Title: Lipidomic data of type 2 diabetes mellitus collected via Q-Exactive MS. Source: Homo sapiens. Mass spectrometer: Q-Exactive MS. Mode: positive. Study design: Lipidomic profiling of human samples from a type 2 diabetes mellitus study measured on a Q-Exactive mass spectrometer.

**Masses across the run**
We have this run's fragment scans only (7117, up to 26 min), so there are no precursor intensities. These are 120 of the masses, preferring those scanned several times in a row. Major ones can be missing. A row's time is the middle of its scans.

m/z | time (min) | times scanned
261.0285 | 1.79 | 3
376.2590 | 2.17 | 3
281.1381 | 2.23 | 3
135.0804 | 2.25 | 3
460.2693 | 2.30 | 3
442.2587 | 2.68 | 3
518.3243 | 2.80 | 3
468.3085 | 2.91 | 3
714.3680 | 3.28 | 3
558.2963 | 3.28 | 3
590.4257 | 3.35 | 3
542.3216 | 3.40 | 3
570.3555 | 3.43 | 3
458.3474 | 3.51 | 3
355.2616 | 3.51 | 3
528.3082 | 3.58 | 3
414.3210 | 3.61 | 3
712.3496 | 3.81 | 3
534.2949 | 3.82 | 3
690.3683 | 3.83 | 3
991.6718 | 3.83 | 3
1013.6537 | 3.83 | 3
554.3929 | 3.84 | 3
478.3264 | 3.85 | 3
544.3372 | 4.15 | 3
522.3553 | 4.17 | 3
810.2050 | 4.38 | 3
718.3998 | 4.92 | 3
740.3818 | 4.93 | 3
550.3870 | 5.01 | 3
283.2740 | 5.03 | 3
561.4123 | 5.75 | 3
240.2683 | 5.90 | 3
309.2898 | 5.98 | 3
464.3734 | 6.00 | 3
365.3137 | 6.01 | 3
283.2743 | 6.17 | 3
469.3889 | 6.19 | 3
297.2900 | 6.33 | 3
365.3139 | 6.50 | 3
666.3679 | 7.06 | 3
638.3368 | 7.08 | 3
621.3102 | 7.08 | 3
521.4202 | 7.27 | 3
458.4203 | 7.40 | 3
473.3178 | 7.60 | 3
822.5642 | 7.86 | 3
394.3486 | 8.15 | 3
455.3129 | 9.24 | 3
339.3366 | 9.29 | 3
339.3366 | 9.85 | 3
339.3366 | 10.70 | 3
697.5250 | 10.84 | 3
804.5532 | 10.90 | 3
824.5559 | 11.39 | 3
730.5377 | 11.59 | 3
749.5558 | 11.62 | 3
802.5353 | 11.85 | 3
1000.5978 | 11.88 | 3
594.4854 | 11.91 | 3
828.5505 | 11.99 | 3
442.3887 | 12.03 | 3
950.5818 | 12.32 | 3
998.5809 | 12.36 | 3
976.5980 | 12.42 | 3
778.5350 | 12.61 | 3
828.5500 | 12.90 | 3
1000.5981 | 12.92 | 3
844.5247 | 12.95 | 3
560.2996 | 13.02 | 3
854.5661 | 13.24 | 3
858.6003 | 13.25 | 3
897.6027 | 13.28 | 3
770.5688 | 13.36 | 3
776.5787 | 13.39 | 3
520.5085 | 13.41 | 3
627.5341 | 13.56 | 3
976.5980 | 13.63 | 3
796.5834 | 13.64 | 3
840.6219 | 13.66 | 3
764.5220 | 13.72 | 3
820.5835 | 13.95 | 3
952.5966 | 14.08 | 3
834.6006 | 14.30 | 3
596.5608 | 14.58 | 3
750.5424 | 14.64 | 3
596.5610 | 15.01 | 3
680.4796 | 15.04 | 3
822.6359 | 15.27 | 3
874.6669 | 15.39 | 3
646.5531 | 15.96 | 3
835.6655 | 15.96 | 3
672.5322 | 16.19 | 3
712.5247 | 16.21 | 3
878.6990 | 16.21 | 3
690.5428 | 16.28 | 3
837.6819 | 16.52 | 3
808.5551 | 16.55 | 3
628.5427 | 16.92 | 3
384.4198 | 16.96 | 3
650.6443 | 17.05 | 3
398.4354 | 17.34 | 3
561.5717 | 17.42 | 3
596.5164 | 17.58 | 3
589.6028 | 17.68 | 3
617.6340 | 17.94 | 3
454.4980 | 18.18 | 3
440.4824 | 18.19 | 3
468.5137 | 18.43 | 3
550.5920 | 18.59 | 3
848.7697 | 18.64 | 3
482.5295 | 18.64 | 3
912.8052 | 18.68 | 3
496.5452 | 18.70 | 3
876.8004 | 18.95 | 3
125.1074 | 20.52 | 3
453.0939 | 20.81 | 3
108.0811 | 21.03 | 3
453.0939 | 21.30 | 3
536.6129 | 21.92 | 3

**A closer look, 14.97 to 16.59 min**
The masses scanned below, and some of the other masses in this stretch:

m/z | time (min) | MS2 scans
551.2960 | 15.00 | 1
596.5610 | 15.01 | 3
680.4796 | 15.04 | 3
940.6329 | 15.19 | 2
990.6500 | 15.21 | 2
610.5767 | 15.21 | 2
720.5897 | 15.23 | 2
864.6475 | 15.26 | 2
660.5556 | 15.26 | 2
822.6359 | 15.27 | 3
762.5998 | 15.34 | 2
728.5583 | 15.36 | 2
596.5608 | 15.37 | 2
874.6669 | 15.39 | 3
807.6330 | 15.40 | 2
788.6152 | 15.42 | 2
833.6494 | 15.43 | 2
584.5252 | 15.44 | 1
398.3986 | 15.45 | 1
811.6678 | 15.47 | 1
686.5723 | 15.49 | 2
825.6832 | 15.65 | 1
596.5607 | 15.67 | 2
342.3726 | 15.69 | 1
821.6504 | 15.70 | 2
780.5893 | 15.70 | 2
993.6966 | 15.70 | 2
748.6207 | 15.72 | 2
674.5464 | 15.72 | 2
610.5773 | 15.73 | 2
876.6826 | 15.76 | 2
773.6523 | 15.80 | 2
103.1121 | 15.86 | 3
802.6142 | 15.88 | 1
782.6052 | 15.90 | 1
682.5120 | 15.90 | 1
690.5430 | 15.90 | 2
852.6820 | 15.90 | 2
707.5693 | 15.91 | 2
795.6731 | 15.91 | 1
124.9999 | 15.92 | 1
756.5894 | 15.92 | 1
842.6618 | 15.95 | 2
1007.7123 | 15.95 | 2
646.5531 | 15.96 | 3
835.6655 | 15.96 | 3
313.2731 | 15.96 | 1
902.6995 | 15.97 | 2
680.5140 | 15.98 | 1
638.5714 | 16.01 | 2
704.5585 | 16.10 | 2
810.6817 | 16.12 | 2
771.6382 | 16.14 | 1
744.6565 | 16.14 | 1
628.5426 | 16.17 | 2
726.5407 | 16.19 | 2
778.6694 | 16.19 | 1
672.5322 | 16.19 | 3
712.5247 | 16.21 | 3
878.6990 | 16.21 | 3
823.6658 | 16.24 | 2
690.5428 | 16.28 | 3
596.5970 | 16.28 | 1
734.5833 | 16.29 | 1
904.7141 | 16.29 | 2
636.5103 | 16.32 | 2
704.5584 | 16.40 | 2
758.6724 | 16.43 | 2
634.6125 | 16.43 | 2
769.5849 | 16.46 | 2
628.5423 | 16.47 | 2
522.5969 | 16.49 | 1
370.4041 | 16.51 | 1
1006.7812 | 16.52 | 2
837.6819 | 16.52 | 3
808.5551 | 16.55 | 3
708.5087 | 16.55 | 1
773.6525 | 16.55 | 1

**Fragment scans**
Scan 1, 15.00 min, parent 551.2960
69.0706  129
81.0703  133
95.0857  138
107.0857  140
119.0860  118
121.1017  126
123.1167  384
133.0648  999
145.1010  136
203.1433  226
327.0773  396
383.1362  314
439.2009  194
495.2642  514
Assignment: Small ions: 145.1010 C11H13+, 133.0648 C9H9O+, 123.1167 C9H15+, 121.1017 C9H13+, 119.0860 C9H11+, 107.0857 C8H11+, 95.0857 C7H11+, 81.0703 C6H9+.

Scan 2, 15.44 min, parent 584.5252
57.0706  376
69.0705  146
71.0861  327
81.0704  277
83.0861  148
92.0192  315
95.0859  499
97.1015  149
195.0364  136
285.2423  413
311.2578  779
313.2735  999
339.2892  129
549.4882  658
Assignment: Level 3: DG 32:1 | C35H66O5 | [M+NH4]+. Sum composition; the individual chains are not resolved.
Peak assignments: 57.0706 C4H9+; 69.0705 C5H9+; 71.0861 C5H11+; 81.0704 C6H9+; 83.0861 C6H11+; 95.0859 C7H11+; 97.1015 C7H13+; 285.2423 C17H33O3+; 311.2578 C19H35O3+; 313.2735 C19H37O3+; 339.2892 C21H39O3+; 549.4882 C35H65O4+ (loss of H2O + NH3)

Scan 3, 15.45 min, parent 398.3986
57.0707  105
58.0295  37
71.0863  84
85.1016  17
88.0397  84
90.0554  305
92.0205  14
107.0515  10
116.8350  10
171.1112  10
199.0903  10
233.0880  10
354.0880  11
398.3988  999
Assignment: C25H52NO2+; most likely C25H51NO2 as [M+H]+. No structure assigned.
Peak assignments: 57.0707 C4H9+; 58.0295 C2H4NO+; 71.0863 C5H11+; 85.1016 C6H13+; 88.0397 C3H6NO2+; 90.0554 C3H8NO2+; 398.3988 precursor

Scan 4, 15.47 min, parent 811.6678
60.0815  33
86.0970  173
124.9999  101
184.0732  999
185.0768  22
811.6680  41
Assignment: Lipid: SM 42:3;O2 (C47H91N2O6P, [M+H]+). Only the total of carbons and double bonds is known.
Peak assignments: 86.0970 C5H12N+; 124.9999 C2H6O4P+; 184.0732 C5H15NO4P+; 811.6680 precursor

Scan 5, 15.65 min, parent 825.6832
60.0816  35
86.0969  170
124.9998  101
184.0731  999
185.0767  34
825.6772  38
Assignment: Ion formula C48H94N2O6P+; adduct and structure open.
Peak assignments: 86.0969 C5H12N+; 124.9998 C2H6O4P+; 184.0731 C5H15NO4P+; 825.6772 precursor

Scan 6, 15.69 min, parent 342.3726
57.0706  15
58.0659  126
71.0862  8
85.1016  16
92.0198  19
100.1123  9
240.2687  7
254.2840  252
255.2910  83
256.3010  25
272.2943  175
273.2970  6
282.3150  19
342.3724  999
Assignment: Ion formula C22H48NO+; adduct and structure open.
Peak assignments: 57.0706 C4H9+; 58.0659 C3H8N+; 85.1016 C6H13+; 254.2840 C17H36N+ (loss of C5H12O); 256.3010 C17H38N+ (loss of C5H10O); 342.3724 precursor

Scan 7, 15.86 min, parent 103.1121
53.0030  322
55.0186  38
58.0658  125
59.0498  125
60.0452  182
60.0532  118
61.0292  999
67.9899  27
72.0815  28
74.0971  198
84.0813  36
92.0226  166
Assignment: Small ions: 74.0971 C4H12N+, 59.0498 C3H7O+.

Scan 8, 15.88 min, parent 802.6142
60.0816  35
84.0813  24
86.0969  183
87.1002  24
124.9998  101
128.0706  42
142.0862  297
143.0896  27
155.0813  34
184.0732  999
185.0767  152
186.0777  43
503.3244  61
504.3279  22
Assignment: Small ions: 142.0862 C7H12NO2+, 86.0969 C5H12N+.

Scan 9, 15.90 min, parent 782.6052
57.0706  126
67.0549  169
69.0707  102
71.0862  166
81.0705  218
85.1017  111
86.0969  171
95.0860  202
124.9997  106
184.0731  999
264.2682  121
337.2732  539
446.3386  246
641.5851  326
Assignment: Ion formula probably C45H85NO7P+. Likely class: Glycerophospholipids.
Peak assignments: 57.0706 C4H9+; 67.0549 C5H7+; 69.0707 C5H9+; 71.0862 C5H11+; 81.0705 C6H9+; 85.1017 C6H13+; 86.0969 C5H12N+; 95.0860 C7H11+; 124.9997 C2H6O4P+; 184.0731 C5H15NO4P+

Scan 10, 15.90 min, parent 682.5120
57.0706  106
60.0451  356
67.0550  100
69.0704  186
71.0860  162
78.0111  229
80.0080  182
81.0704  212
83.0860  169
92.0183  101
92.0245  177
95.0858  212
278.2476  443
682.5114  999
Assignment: Small ions: 95.0858 C7H11+, 92.0245 C4H2N3+, 83.0860 C6H11+, 81.0704 C6H9+, 71.0860 C5H11+, 69.0704 C5H9+.

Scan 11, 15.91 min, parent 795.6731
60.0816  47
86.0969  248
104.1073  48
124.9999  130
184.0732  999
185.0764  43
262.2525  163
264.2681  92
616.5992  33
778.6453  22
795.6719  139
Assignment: Tentatively the lipid SM 42:2;O2 (C47H93N2O6P, [M+H-H2O]+). Another ion of the same compound would help confirm this.
Peak assignments: 60.0816 C3H10N+; 86.0969 C5H12N+; 104.1073 C5H14NO+; 124.9999 C2H6O4P+; 184.0732 C5H15NO4P+; 795.6719 precursor

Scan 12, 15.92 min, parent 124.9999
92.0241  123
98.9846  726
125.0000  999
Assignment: C2H6O4P+; most likely C2H5O4P as [M+H]+. No structure assigned.
Peak assignments: 98.9846 H4O4P+ (loss of C2H2); 125.0000 precursor

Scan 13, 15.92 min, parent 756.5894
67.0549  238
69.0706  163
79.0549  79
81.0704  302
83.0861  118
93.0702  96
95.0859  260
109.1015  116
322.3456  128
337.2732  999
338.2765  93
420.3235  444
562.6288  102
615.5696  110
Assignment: Ion formula C43H83NO7P+; adduct and structure open. Likely class: Glycerophospholipids.
Peak assignments: 67.0549 C5H7+; 69.0706 C5H9+; 79.0549 C6H7+; 81.0704 C6H9+; 83.0861 C6H11+; 93.0702 C7H9+; 95.0859 C7H11+; 109.1015 C8H13+; 420.3235 C22H47NO4P+; 562.6288 C39H80N+

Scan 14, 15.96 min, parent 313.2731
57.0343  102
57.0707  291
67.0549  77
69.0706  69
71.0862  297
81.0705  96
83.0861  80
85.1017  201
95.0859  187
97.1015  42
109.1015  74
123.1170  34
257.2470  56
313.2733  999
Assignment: Probably MG 16:0, C19H38O4, as [M+H-H2O]+.
Peak assignments: 57.0343 C3H5O+; 57.0707 C4H9+; 67.0549 C5H7+; 69.0706 C5H9+; 71.0862 C5H11+; 81.0705 C6H9+; 83.0861 C6H11+; 85.1017 C6H13+; 95.0859 C7H11+; 97.1015 C7H13+; 109.1015 C8H13+; 123.1170 C9H15+; 313.2733 precursor

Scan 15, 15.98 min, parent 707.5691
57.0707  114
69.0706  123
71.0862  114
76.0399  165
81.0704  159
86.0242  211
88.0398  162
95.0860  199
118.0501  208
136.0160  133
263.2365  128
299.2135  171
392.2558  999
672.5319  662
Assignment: Small ions: 118.0501 C4H8NO3+, 95.0860 C7H11+, 88.0398 C3H6NO2+, 86.0242 C3H4NO2+, 81.0704 C6H9+, 76.0399 C2H6NO2+, 71.0862 C5H11+.

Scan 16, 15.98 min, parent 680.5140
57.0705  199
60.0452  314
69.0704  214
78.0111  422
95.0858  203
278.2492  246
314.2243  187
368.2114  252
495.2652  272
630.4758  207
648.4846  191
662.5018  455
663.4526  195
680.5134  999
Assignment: Small ions: 95.0858 C7H11+, 69.0704 C5H9+, 57.0705 C4H9+.

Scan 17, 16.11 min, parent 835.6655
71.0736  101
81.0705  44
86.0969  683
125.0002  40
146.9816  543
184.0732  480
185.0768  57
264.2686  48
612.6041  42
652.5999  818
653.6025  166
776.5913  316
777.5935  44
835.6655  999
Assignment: Comes out with scan 11, and together they fit one molecule, C47H93N2O6P, as [M+H-H2O]+ there and [M+Na]+ here. So this ion is probably C47H93N2NaO6P+.
Peak assignments: 81.0705 C6H9+; 86.0969 C5H12N+; 146.9816 C2H5NaO4P+; 264.2686 C18H34N+; 652.5999 C42H79NNaO2+; 835.6655 precursor

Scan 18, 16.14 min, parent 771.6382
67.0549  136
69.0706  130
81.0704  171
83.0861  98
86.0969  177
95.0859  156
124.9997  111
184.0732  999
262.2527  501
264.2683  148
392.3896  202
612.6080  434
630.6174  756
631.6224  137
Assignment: Ion formula C44H88N2O6P+; adduct and structure open.
Peak assignments: 67.0549 C5H7+; 69.0706 C5H9+; 81.0704 C6H9+; 83.0861 C6H11+; 86.0969 C5H12N+; 95.0859 C7H11+; 124.9997 C2H6O4P+; 184.0732 C5H15NO4P+; 262.2527 C18H32N+; 264.2683 C18H34N+; 392.3896 C26H50NO+; 612.6080 C42H78NO+

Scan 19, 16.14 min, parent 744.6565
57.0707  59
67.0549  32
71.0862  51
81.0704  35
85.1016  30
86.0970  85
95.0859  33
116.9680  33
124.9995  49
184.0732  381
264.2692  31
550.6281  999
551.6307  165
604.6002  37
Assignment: Small ions: 86.0970 C5H12N+, 71.0862 C5H11+.

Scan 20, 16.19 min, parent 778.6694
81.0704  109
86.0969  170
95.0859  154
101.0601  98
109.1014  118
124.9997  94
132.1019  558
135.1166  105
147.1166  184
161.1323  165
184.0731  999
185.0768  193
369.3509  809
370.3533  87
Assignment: Small ions: 161.1323 C12H17+, 132.1019 C6H14NO2+, 109.1014 C8H13+, 101.0601 C5H9O2+, 95.0859 C7H11+, 86.0969 C5H12N+, 81.0704 C6H9+.

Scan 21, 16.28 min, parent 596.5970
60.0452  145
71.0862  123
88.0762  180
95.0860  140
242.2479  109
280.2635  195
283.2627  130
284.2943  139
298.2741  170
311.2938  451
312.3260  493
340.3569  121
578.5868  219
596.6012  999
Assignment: C38H78NO3+; most likely C38H77NO3 as [M+H]+. No structure assigned.
Peak assignments: 60.0452 C2H6NO+; 71.0862 C5H11+; 88.0762 C4H10NO+; 95.0860 C7H11+; 242.2479 C15H32NO+; 280.2635 C18H34NO+; 298.2741 C18H36NO2+; 312.3260 C20H42NO+; 578.5868 C38H76NO2+ (loss of H2O); 596.6012 precursor

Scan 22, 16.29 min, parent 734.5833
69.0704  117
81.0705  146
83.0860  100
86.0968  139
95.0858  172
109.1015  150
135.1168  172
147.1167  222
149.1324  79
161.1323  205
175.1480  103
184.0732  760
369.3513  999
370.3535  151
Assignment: Small ions: 149.1324 C11H17+, 147.1167 C11H15+, 135.1168 C10H15+, 109.1015 C8H13+, 95.0858 C7H11+, 86.0968 C5H12N+, 83.0860 C6H11+, 81.0705 C6H9+, 69.0704 C5H9+.

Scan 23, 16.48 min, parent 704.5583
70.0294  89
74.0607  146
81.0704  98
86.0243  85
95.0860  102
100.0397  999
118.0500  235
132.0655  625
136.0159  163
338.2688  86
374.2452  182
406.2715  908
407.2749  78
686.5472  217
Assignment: Ion C39H79NO7P+; neutral C39H78NO7P, RDBE 2; structure open.
Peak assignments: 70.0294 C3H4NO+; 74.0607 C3H8NO+; 81.0704 C6H9+; 86.0243 C3H4NO2+; 95.0860 C7H11+; 100.0397 C4H6NO2+; 118.0500 C4H8NO3+; 132.0655 C5H10NO3+; 136.0159 C3H7NO3P+; 338.2688 C20H36NO3+; 374.2452 C19H37NO4P+; 406.2715 C20H41NO5P+

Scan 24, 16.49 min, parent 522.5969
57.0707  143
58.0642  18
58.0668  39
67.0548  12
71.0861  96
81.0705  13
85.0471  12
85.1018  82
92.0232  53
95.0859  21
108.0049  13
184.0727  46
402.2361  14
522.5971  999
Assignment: Small ions: 95.0859 C7H11+, 85.1018 C6H13+, 81.0705 C6H9+, 71.0861 C5H11+, 67.0548 C5H7+.

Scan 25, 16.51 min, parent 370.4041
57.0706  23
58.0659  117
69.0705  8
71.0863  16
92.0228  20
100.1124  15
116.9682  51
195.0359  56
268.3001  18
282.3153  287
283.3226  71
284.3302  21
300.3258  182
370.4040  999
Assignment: Ion formula C24H52NO+; adduct and structure open. Likely class: Organonitrogen compounds.
Peak assignments: 57.0706 C4H9+; 58.0659 C3H8N+; 71.0863 C5H11+; 100.1124 C6H14N+; 268.3001 C18H38N+; 282.3153 C19H40N+ (loss of C5H12O); 300.3258 C19H42NO+ (loss of C5H10); 370.4040 precursor

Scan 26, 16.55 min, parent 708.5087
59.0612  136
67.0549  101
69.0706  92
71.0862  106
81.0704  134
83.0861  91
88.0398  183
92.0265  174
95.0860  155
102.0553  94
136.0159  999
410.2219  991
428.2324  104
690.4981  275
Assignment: Formula C37H75NO7P2 ([M+H]+), rings plus double bonds: 2. No structure assigned.
Peak assignments: 67.0549 C5H7+; 69.0706 C5H9+; 71.0862 C5H11+; 81.0704 C6H9+; 83.0861 C6H11+; 88.0398 C3H6NO2+; 95.0860 C7H11+; 102.0553 C4H8NO2+; 136.0159 C3H7NO3P+; 410.2219 C18H38NO5P2+; 428.2324 C18H40NO6P2+; 690.4981 C37H74NO6P2+ (loss of H2O)

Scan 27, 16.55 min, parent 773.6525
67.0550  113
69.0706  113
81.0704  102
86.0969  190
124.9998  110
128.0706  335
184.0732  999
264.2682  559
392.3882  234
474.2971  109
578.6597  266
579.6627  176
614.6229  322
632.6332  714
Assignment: Ion formula C44H90N2O6P+; adduct and structure open.
Peak assignments: 67.0550 C5H7+; 69.0706 C5H9+; 81.0704 C6H9+; 86.0969 C5H12N+; 124.9998 C2H6O4P+; 128.0706 C6H10NO2+; 184.0732 C5H15NO4P+; 578.6597 C40H84N+

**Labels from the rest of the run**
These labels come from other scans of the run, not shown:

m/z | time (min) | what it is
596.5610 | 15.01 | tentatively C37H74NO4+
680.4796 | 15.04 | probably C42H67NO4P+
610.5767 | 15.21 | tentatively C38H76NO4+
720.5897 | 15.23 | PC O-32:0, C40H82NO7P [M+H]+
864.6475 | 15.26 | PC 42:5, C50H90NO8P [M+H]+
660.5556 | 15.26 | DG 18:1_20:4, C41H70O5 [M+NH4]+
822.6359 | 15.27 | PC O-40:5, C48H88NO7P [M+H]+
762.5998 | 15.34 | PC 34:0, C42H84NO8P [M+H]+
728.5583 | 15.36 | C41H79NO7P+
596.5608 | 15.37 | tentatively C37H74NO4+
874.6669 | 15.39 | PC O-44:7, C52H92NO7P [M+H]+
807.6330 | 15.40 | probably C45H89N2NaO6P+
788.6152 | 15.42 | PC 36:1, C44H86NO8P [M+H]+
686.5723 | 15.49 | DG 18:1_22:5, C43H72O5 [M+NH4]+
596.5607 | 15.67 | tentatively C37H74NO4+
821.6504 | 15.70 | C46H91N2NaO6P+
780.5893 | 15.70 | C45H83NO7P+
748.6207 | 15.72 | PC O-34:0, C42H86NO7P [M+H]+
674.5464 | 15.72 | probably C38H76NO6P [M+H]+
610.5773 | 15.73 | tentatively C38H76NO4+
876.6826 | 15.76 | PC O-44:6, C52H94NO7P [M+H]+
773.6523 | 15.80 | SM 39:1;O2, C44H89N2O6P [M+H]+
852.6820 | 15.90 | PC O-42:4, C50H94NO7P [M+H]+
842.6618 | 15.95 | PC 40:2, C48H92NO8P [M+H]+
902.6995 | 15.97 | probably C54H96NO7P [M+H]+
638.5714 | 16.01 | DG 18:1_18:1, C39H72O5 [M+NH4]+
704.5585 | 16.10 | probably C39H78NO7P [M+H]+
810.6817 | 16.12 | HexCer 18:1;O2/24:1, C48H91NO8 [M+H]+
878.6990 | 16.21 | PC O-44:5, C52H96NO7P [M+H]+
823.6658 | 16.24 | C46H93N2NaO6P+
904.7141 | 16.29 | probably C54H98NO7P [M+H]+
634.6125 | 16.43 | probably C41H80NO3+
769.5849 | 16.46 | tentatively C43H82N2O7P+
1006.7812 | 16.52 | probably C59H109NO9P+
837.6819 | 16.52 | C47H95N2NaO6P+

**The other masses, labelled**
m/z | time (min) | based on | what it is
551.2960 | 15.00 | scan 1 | not assigned
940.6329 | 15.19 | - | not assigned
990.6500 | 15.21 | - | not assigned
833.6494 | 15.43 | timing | probably [M+Na]+ of the molecule that gives 811.6678 (SM 42:3;O2)
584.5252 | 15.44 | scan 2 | DG 32:1, C35H66O5 [M+NH4]+
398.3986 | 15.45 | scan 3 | probably C25H51NO2 [M+H]+
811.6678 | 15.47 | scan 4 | SM 42:3;O2, C47H91N2O6P [M+H]+
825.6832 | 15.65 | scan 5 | C48H94N2O6P+
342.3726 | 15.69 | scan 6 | C22H48NO+
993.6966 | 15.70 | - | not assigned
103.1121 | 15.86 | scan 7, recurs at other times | not assigned (perhaps background, or a peak's tail)
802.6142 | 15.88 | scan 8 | not assigned
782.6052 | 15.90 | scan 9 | tentatively C45H85NO7P+
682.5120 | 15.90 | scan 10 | not assigned
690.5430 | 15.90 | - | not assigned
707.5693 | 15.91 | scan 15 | not assigned
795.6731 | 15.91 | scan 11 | tentatively SM 42:2;O2, C47H93N2O6P [M+H-H2O]+
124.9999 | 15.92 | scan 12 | probably C2H5O4P [M+H]+
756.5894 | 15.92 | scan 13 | C43H83NO7P+
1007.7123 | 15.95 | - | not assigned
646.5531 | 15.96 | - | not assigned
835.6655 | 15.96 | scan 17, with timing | probably [M+Na]+ of the molecule that gives 795.6731 (tentatively SM 42:2;O2)
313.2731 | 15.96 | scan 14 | likely MG 16:0, C19H38O4 [M+H-H2O]+
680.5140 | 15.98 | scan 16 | not assigned
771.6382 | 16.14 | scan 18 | C44H88N2O6P+
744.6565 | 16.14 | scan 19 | not assigned
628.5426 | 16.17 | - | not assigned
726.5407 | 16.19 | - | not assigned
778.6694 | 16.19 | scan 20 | not assigned
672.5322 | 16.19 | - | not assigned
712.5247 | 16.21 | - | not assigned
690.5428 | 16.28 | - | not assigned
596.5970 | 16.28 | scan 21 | probably C38H77NO3 [M+H]+
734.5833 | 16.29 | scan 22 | not assigned
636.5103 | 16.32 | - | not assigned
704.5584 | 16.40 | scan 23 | C39H79NO7P+
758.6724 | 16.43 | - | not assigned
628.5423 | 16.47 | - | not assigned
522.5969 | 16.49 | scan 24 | not assigned
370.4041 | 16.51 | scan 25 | C24H52NO+
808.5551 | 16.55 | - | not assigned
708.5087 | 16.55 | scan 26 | probably C37H75NO7P2 [M+H]+
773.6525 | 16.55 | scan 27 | C44H90N2O6P+

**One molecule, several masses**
- At 15.47 min, 2 masses probably come from one molecule, SM 42:3;O2 (C47H91N2O6P): 811.6678 [M+H]+ and 833.6494 [M+Na]+.
- At 15.91 min, 2 masses probably come from one molecule, tentatively SM 42:2;O2 (C47H93N2O6P): 795.6731 [M+H-H2O]+ and 835.6655 [M+Na]+.